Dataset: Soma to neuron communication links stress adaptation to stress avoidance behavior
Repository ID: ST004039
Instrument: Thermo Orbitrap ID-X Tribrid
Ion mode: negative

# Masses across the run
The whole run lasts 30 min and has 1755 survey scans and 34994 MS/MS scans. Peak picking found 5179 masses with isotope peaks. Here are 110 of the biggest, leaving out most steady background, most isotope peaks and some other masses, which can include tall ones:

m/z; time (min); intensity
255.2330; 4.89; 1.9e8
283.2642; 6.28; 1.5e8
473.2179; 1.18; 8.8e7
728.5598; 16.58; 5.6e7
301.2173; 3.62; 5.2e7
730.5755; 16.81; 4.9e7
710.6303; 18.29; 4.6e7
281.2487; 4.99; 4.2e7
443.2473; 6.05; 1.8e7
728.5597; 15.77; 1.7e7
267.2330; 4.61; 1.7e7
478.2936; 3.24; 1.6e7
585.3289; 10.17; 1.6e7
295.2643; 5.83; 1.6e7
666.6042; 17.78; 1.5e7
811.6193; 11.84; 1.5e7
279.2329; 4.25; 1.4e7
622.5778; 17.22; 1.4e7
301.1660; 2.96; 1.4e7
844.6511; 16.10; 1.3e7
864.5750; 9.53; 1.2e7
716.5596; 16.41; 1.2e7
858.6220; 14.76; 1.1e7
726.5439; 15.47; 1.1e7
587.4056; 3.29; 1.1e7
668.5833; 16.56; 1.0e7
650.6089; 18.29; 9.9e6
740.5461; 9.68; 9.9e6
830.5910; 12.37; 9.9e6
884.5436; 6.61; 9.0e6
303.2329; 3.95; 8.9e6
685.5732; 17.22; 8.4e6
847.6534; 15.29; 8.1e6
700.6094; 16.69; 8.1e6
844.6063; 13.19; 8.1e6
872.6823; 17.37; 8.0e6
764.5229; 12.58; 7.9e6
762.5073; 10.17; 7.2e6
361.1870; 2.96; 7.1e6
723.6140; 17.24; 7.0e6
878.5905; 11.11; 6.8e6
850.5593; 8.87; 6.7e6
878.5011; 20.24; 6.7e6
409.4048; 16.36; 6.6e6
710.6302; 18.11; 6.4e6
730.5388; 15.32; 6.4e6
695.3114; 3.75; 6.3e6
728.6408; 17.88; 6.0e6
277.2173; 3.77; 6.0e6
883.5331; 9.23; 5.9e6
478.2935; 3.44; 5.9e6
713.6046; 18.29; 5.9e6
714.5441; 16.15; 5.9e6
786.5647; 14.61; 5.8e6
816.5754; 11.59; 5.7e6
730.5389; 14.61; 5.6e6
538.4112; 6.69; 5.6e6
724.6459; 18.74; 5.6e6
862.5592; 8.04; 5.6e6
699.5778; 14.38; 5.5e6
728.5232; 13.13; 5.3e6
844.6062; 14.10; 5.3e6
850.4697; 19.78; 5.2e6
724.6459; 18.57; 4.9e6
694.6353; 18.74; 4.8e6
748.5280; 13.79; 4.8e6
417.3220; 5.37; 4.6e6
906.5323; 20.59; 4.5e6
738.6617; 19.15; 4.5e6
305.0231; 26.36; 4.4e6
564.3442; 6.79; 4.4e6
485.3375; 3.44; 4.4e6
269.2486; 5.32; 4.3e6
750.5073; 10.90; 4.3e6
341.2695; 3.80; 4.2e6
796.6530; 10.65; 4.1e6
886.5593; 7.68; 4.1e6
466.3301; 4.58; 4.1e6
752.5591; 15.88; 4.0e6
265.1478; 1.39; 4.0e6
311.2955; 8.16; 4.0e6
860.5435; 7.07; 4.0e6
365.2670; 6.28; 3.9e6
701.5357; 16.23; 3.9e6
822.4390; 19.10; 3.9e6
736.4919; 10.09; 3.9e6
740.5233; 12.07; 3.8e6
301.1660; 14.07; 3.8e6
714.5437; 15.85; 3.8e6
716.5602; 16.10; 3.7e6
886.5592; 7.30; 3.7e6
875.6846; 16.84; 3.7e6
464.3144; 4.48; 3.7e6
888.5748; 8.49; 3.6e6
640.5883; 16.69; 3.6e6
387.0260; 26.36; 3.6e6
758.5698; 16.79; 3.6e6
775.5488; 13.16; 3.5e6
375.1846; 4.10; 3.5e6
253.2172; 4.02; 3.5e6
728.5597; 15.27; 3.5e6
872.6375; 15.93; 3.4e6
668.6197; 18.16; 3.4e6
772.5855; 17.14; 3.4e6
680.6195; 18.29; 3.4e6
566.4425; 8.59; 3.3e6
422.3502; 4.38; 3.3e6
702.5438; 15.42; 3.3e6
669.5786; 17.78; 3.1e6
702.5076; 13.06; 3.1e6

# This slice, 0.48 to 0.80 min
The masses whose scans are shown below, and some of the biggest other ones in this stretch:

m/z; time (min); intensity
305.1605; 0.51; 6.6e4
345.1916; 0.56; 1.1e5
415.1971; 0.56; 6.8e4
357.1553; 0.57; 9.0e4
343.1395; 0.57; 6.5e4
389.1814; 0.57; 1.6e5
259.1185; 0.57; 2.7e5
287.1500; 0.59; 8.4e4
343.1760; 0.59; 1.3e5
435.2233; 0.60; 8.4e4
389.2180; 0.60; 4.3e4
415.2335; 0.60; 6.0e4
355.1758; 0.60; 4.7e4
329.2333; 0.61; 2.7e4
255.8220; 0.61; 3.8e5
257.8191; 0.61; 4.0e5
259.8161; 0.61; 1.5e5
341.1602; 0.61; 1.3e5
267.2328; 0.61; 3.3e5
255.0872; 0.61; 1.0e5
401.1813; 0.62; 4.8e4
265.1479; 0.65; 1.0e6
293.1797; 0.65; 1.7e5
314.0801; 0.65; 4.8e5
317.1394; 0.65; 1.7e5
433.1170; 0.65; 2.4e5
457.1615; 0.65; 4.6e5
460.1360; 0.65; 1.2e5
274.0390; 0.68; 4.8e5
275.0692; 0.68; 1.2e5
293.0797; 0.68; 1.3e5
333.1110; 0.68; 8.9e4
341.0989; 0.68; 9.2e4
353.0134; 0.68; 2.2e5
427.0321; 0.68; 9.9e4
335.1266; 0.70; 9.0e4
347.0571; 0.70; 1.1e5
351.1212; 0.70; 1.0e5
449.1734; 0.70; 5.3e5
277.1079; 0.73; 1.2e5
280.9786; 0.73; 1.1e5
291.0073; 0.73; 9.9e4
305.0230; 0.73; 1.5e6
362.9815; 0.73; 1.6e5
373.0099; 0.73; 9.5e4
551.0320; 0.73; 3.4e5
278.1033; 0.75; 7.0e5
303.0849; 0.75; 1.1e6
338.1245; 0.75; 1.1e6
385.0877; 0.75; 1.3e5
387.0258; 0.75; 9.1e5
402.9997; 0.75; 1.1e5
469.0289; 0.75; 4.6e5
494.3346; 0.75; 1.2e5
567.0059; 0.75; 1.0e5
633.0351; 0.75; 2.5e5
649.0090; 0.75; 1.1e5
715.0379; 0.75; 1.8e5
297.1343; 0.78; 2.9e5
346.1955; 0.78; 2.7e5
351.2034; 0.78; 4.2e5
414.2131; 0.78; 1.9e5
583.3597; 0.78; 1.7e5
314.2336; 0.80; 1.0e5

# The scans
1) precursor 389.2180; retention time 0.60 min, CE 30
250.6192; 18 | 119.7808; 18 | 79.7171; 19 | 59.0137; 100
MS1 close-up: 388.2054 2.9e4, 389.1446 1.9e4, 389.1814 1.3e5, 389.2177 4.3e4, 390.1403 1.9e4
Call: Ion formula C19H33O8-; adduct and structure open. A better scan would help confirm this. The spectrum may be mixed.
Peak formulas, by exact mass: 59.0137: C2H3O2-

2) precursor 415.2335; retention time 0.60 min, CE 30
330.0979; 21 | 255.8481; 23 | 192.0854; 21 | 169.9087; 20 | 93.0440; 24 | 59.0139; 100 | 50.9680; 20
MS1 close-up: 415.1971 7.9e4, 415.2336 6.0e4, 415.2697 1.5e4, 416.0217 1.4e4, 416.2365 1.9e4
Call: Ion formula C21H35O8-; adduct and structure open. A better scan would help confirm this. Some main peaks are unassigned, so the spectrum may be mixed. The spectrum may be mixed.

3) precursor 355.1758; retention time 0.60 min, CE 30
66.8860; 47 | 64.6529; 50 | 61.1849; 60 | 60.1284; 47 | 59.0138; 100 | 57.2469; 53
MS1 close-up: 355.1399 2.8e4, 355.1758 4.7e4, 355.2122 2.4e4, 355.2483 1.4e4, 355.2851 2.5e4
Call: Best ion formula, uncertain: C18H27O7-. A better scan would help confirm this. Some main peaks are unassigned, so the spectrum may be mixed. The spectrum may be mixed.

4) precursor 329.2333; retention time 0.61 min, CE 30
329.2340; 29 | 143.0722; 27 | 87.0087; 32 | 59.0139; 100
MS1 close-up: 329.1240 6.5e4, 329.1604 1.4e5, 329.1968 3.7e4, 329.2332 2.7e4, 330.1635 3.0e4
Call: Best ion formula, uncertain: C18H33O5-. The spectrum may be mixed.
Peak formulas, by exact mass: 59.0139: C2H3O2- | 87.0087: C3H3O3- | 143.0722: C7H11O3- | 329.2340: precursor

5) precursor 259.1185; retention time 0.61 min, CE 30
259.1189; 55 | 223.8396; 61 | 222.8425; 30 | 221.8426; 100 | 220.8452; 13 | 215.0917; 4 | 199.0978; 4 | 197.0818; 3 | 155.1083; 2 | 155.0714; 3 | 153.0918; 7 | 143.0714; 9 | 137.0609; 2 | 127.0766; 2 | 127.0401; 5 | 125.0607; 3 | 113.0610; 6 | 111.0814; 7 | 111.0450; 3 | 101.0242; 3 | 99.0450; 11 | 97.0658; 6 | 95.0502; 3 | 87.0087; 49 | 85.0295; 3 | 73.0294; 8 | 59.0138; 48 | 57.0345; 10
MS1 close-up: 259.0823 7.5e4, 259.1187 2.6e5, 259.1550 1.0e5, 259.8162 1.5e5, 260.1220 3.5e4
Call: Ion C12H19O6-, likely [M-H]- of C12H20O6; structure open. The spectrum may be mixed.

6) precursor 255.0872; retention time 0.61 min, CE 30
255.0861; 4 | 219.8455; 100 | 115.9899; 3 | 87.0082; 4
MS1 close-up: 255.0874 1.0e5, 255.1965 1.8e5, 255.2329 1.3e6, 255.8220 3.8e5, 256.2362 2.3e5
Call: Best ion formula, uncertain: C12H15O6-. A better scan would help confirm this. The spectrum may be mixed.

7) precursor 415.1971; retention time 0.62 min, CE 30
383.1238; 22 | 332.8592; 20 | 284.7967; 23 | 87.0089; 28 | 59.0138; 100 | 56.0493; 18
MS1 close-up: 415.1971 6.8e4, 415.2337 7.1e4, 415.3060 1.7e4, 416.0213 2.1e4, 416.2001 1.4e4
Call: Best ion formula, uncertain: C20H31O9-. The spectrum may be mixed.
Peak formulas, by exact mass: 59.0138: C2H3O2- | 87.0089: C3H3O3-

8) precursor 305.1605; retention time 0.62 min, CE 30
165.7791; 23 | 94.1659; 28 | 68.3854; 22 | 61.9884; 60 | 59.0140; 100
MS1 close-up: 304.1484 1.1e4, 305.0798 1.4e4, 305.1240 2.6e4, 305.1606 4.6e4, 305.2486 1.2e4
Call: Best ion formula, uncertain: C14H25O7-. This ion alone may not settle the call. Some main peaks are unassigned, so the spectrum may be mixed. The spectrum may be mixed.

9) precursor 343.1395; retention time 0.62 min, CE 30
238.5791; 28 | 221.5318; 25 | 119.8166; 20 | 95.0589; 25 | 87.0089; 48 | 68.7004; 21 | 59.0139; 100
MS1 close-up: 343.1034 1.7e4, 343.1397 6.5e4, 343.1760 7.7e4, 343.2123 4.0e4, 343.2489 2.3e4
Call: Ion formula C16H23O8-; adduct and structure open. The spectrum may be mixed.
Peak formulas, by exact mass: 59.0139: C2H3O2- | 87.0089: C3H3O3-

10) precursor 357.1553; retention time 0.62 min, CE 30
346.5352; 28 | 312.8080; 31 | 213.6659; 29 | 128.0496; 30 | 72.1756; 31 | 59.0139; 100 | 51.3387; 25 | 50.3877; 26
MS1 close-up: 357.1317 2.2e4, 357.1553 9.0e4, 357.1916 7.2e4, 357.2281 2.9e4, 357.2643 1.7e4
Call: Best ion formula, uncertain: C17H25O8-. Some main peaks are unassigned, so the spectrum may be mixed. The spectrum may be mixed.

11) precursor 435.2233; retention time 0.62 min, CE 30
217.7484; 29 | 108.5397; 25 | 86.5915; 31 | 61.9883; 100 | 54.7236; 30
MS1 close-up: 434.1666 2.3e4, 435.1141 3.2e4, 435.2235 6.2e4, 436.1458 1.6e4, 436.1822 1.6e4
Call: Best ion formula, uncertain: C20H35O10-. A better scan would help confirm this. Some main peaks are unassigned, so the spectrum may be mixed. The spectrum may be mixed.

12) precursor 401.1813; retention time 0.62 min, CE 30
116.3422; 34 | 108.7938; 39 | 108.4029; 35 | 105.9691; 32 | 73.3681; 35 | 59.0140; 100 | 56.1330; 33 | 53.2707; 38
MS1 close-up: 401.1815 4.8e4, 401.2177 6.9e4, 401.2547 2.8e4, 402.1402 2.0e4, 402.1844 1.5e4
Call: Best ion formula, uncertain: C19H29O9-. A better scan would help confirm this. Some main peaks are unassigned, so the spectrum may be mixed. The spectrum may be mixed.

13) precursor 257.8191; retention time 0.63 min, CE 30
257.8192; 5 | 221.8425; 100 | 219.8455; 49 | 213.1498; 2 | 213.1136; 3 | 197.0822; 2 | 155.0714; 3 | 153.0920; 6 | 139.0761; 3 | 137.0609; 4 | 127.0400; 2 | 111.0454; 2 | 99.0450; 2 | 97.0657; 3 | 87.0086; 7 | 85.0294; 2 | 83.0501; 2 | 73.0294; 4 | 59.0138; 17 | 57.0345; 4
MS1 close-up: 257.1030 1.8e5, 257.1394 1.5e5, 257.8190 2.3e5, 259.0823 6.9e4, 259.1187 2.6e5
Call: Reads as inorganic or metal-containing ion. A better scan would help confirm this. The spectrum may be mixed.

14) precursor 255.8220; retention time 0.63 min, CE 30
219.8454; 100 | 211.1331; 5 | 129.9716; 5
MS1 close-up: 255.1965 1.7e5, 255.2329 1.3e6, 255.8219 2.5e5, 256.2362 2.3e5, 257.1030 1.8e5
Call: Reads as inorganic or metal-containing ion. A better scan would help confirm this. The spectrum may be mixed.

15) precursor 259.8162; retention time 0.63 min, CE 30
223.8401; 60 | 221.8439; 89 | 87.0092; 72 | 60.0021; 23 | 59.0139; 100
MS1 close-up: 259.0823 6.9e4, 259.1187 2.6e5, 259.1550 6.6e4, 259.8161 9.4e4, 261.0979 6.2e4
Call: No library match. Formula: undetermined. Losses from the precursor: HCl to 223.8401. The spectrum may be mixed.

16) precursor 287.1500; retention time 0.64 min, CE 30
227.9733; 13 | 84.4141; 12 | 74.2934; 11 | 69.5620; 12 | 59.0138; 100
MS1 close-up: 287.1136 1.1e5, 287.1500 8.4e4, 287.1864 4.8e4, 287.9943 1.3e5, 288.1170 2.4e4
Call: Ion formula C14H23O6-; adduct and structure open. A better scan would help confirm this. The spectrum may be mixed.
Peak formulas, by exact mass: 59.0138: C2H3O2-

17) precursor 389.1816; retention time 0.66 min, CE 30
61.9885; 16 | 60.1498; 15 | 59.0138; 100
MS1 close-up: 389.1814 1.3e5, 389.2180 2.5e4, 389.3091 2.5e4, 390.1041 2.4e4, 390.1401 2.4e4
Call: Ion formula C18H29O9-; adduct and structure open. A better scan would help confirm this.
Peak formulas, by exact mass: 59.0138: C2H3O2-

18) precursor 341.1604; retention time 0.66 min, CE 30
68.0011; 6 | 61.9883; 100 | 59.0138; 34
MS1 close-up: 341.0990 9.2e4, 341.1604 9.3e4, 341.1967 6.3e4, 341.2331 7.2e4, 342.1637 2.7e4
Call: Best ion formula, uncertain: C17H25O7-. A better scan would help confirm this. Some main peaks are unassigned, so the spectrum may be mixed. The spectrum may be mixed.

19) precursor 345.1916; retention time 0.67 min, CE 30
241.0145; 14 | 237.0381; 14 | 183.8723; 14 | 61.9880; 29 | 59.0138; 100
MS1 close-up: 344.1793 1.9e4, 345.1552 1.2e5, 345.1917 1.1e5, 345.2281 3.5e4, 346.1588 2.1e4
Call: Best ion formula, uncertain: C17H29O7-. The spectrum may be mixed.
Peak formulas, by exact mass: 59.0138: C2H3O2-

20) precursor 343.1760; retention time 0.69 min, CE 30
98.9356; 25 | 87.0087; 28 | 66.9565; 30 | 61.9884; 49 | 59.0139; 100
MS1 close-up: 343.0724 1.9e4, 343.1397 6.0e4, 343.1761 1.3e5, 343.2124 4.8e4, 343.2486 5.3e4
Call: Best ion formula, uncertain: C17H27O7-. The spectrum may be mixed.
Peak formulas, by exact mass: 59.0139: C2H3O2- | 87.0087: C3H3O3-

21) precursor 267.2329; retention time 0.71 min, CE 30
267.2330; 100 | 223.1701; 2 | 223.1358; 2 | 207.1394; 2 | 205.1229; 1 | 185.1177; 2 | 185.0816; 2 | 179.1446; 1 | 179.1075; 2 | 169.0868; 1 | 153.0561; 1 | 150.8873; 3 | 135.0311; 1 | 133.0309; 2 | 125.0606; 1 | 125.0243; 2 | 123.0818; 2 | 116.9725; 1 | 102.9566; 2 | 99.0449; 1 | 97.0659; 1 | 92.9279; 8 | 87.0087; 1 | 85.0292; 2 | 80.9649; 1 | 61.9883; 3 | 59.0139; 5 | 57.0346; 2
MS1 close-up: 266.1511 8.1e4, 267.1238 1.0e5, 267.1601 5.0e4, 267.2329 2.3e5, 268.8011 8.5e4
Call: Best ion formula, uncertain: C17H31O2-. The spectrum may be mixed.

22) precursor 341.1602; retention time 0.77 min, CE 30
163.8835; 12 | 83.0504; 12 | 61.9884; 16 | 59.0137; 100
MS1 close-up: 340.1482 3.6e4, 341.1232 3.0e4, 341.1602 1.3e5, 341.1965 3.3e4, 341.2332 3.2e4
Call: Ion formula C17H25O7-; adduct and structure open.
Peak formulas, by exact mass: 59.0137: C2H3O2- | 83.0504: C5H7O-

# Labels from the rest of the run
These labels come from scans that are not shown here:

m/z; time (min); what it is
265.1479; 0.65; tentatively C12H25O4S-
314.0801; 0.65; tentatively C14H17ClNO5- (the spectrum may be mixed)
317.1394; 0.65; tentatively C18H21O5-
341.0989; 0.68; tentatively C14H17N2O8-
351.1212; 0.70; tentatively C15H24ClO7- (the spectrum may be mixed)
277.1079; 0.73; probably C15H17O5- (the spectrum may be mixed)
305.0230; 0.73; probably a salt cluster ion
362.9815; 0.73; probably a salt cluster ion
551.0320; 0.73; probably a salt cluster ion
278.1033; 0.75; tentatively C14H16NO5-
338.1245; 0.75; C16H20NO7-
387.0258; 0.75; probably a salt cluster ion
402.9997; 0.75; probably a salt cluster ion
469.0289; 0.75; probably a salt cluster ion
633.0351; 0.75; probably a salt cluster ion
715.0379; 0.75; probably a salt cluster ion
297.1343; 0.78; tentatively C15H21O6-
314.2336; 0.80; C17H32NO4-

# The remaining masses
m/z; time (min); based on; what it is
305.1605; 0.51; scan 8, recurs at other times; tentatively C14H25O7- (the spectrum may be mixed) (perhaps background, or a peak's tail)
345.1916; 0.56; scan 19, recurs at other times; tentatively C17H29O7- (the spectrum may be mixed) (perhaps background, or a peak's tail)
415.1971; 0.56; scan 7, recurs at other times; tentatively C20H31O9- (the spectrum may be mixed) (perhaps background, or a peak's tail)
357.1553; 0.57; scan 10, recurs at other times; tentatively C17H25O8- (the spectrum may be mixed) (perhaps background, or a peak's tail)
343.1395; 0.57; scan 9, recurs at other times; C16H23O8- (the spectrum may be mixed) (perhaps background, or a peak's tail)
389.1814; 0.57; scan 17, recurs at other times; probably C18H29O9- (perhaps background, or a peak's tail)
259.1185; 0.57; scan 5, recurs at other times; probably C12H20O6 [M-H]- (the spectrum may be mixed) (perhaps background, or a peak's tail)
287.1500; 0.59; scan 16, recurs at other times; probably C14H23O6- (the spectrum may be mixed) (perhaps background, or a peak's tail)
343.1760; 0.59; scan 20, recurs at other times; tentatively C17H27O7- (the spectrum may be mixed) (perhaps background, or a peak's tail)
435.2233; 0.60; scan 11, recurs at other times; tentatively C20H35O10- (the spectrum may be mixed) (perhaps background, or a peak's tail)
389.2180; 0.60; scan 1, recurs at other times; probably C19H33O8- (the spectrum may be mixed) (perhaps background, or a peak's tail)
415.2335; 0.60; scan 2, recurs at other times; probably C21H35O8- (the spectrum may be mixed) (perhaps background, or a peak's tail)
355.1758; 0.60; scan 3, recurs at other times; tentatively C18H27O7- (the spectrum may be mixed) (perhaps background, or a peak's tail)
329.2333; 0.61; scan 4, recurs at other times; tentatively C18H33O5- (the spectrum may be mixed) (perhaps background, or a peak's tail)
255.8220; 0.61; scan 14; probably an inorganic or metal-containing ion
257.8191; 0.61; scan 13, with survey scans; probably an isotope peak of 255.8220
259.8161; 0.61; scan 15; unknown
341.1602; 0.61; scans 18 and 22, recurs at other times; tentatively C17H25O7- (the spectrum may be mixed) (perhaps background, or a peak's tail)
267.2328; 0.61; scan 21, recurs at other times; tentatively C17H31O2- (the spectrum may be mixed) (perhaps background, or a peak's tail)
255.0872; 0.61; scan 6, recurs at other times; tentatively C12H15O6- (the spectrum may be mixed) (perhaps background, or a peak's tail)
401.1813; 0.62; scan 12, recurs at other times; tentatively C19H29O9- (the spectrum may be mixed) (perhaps background, or a peak's tail)
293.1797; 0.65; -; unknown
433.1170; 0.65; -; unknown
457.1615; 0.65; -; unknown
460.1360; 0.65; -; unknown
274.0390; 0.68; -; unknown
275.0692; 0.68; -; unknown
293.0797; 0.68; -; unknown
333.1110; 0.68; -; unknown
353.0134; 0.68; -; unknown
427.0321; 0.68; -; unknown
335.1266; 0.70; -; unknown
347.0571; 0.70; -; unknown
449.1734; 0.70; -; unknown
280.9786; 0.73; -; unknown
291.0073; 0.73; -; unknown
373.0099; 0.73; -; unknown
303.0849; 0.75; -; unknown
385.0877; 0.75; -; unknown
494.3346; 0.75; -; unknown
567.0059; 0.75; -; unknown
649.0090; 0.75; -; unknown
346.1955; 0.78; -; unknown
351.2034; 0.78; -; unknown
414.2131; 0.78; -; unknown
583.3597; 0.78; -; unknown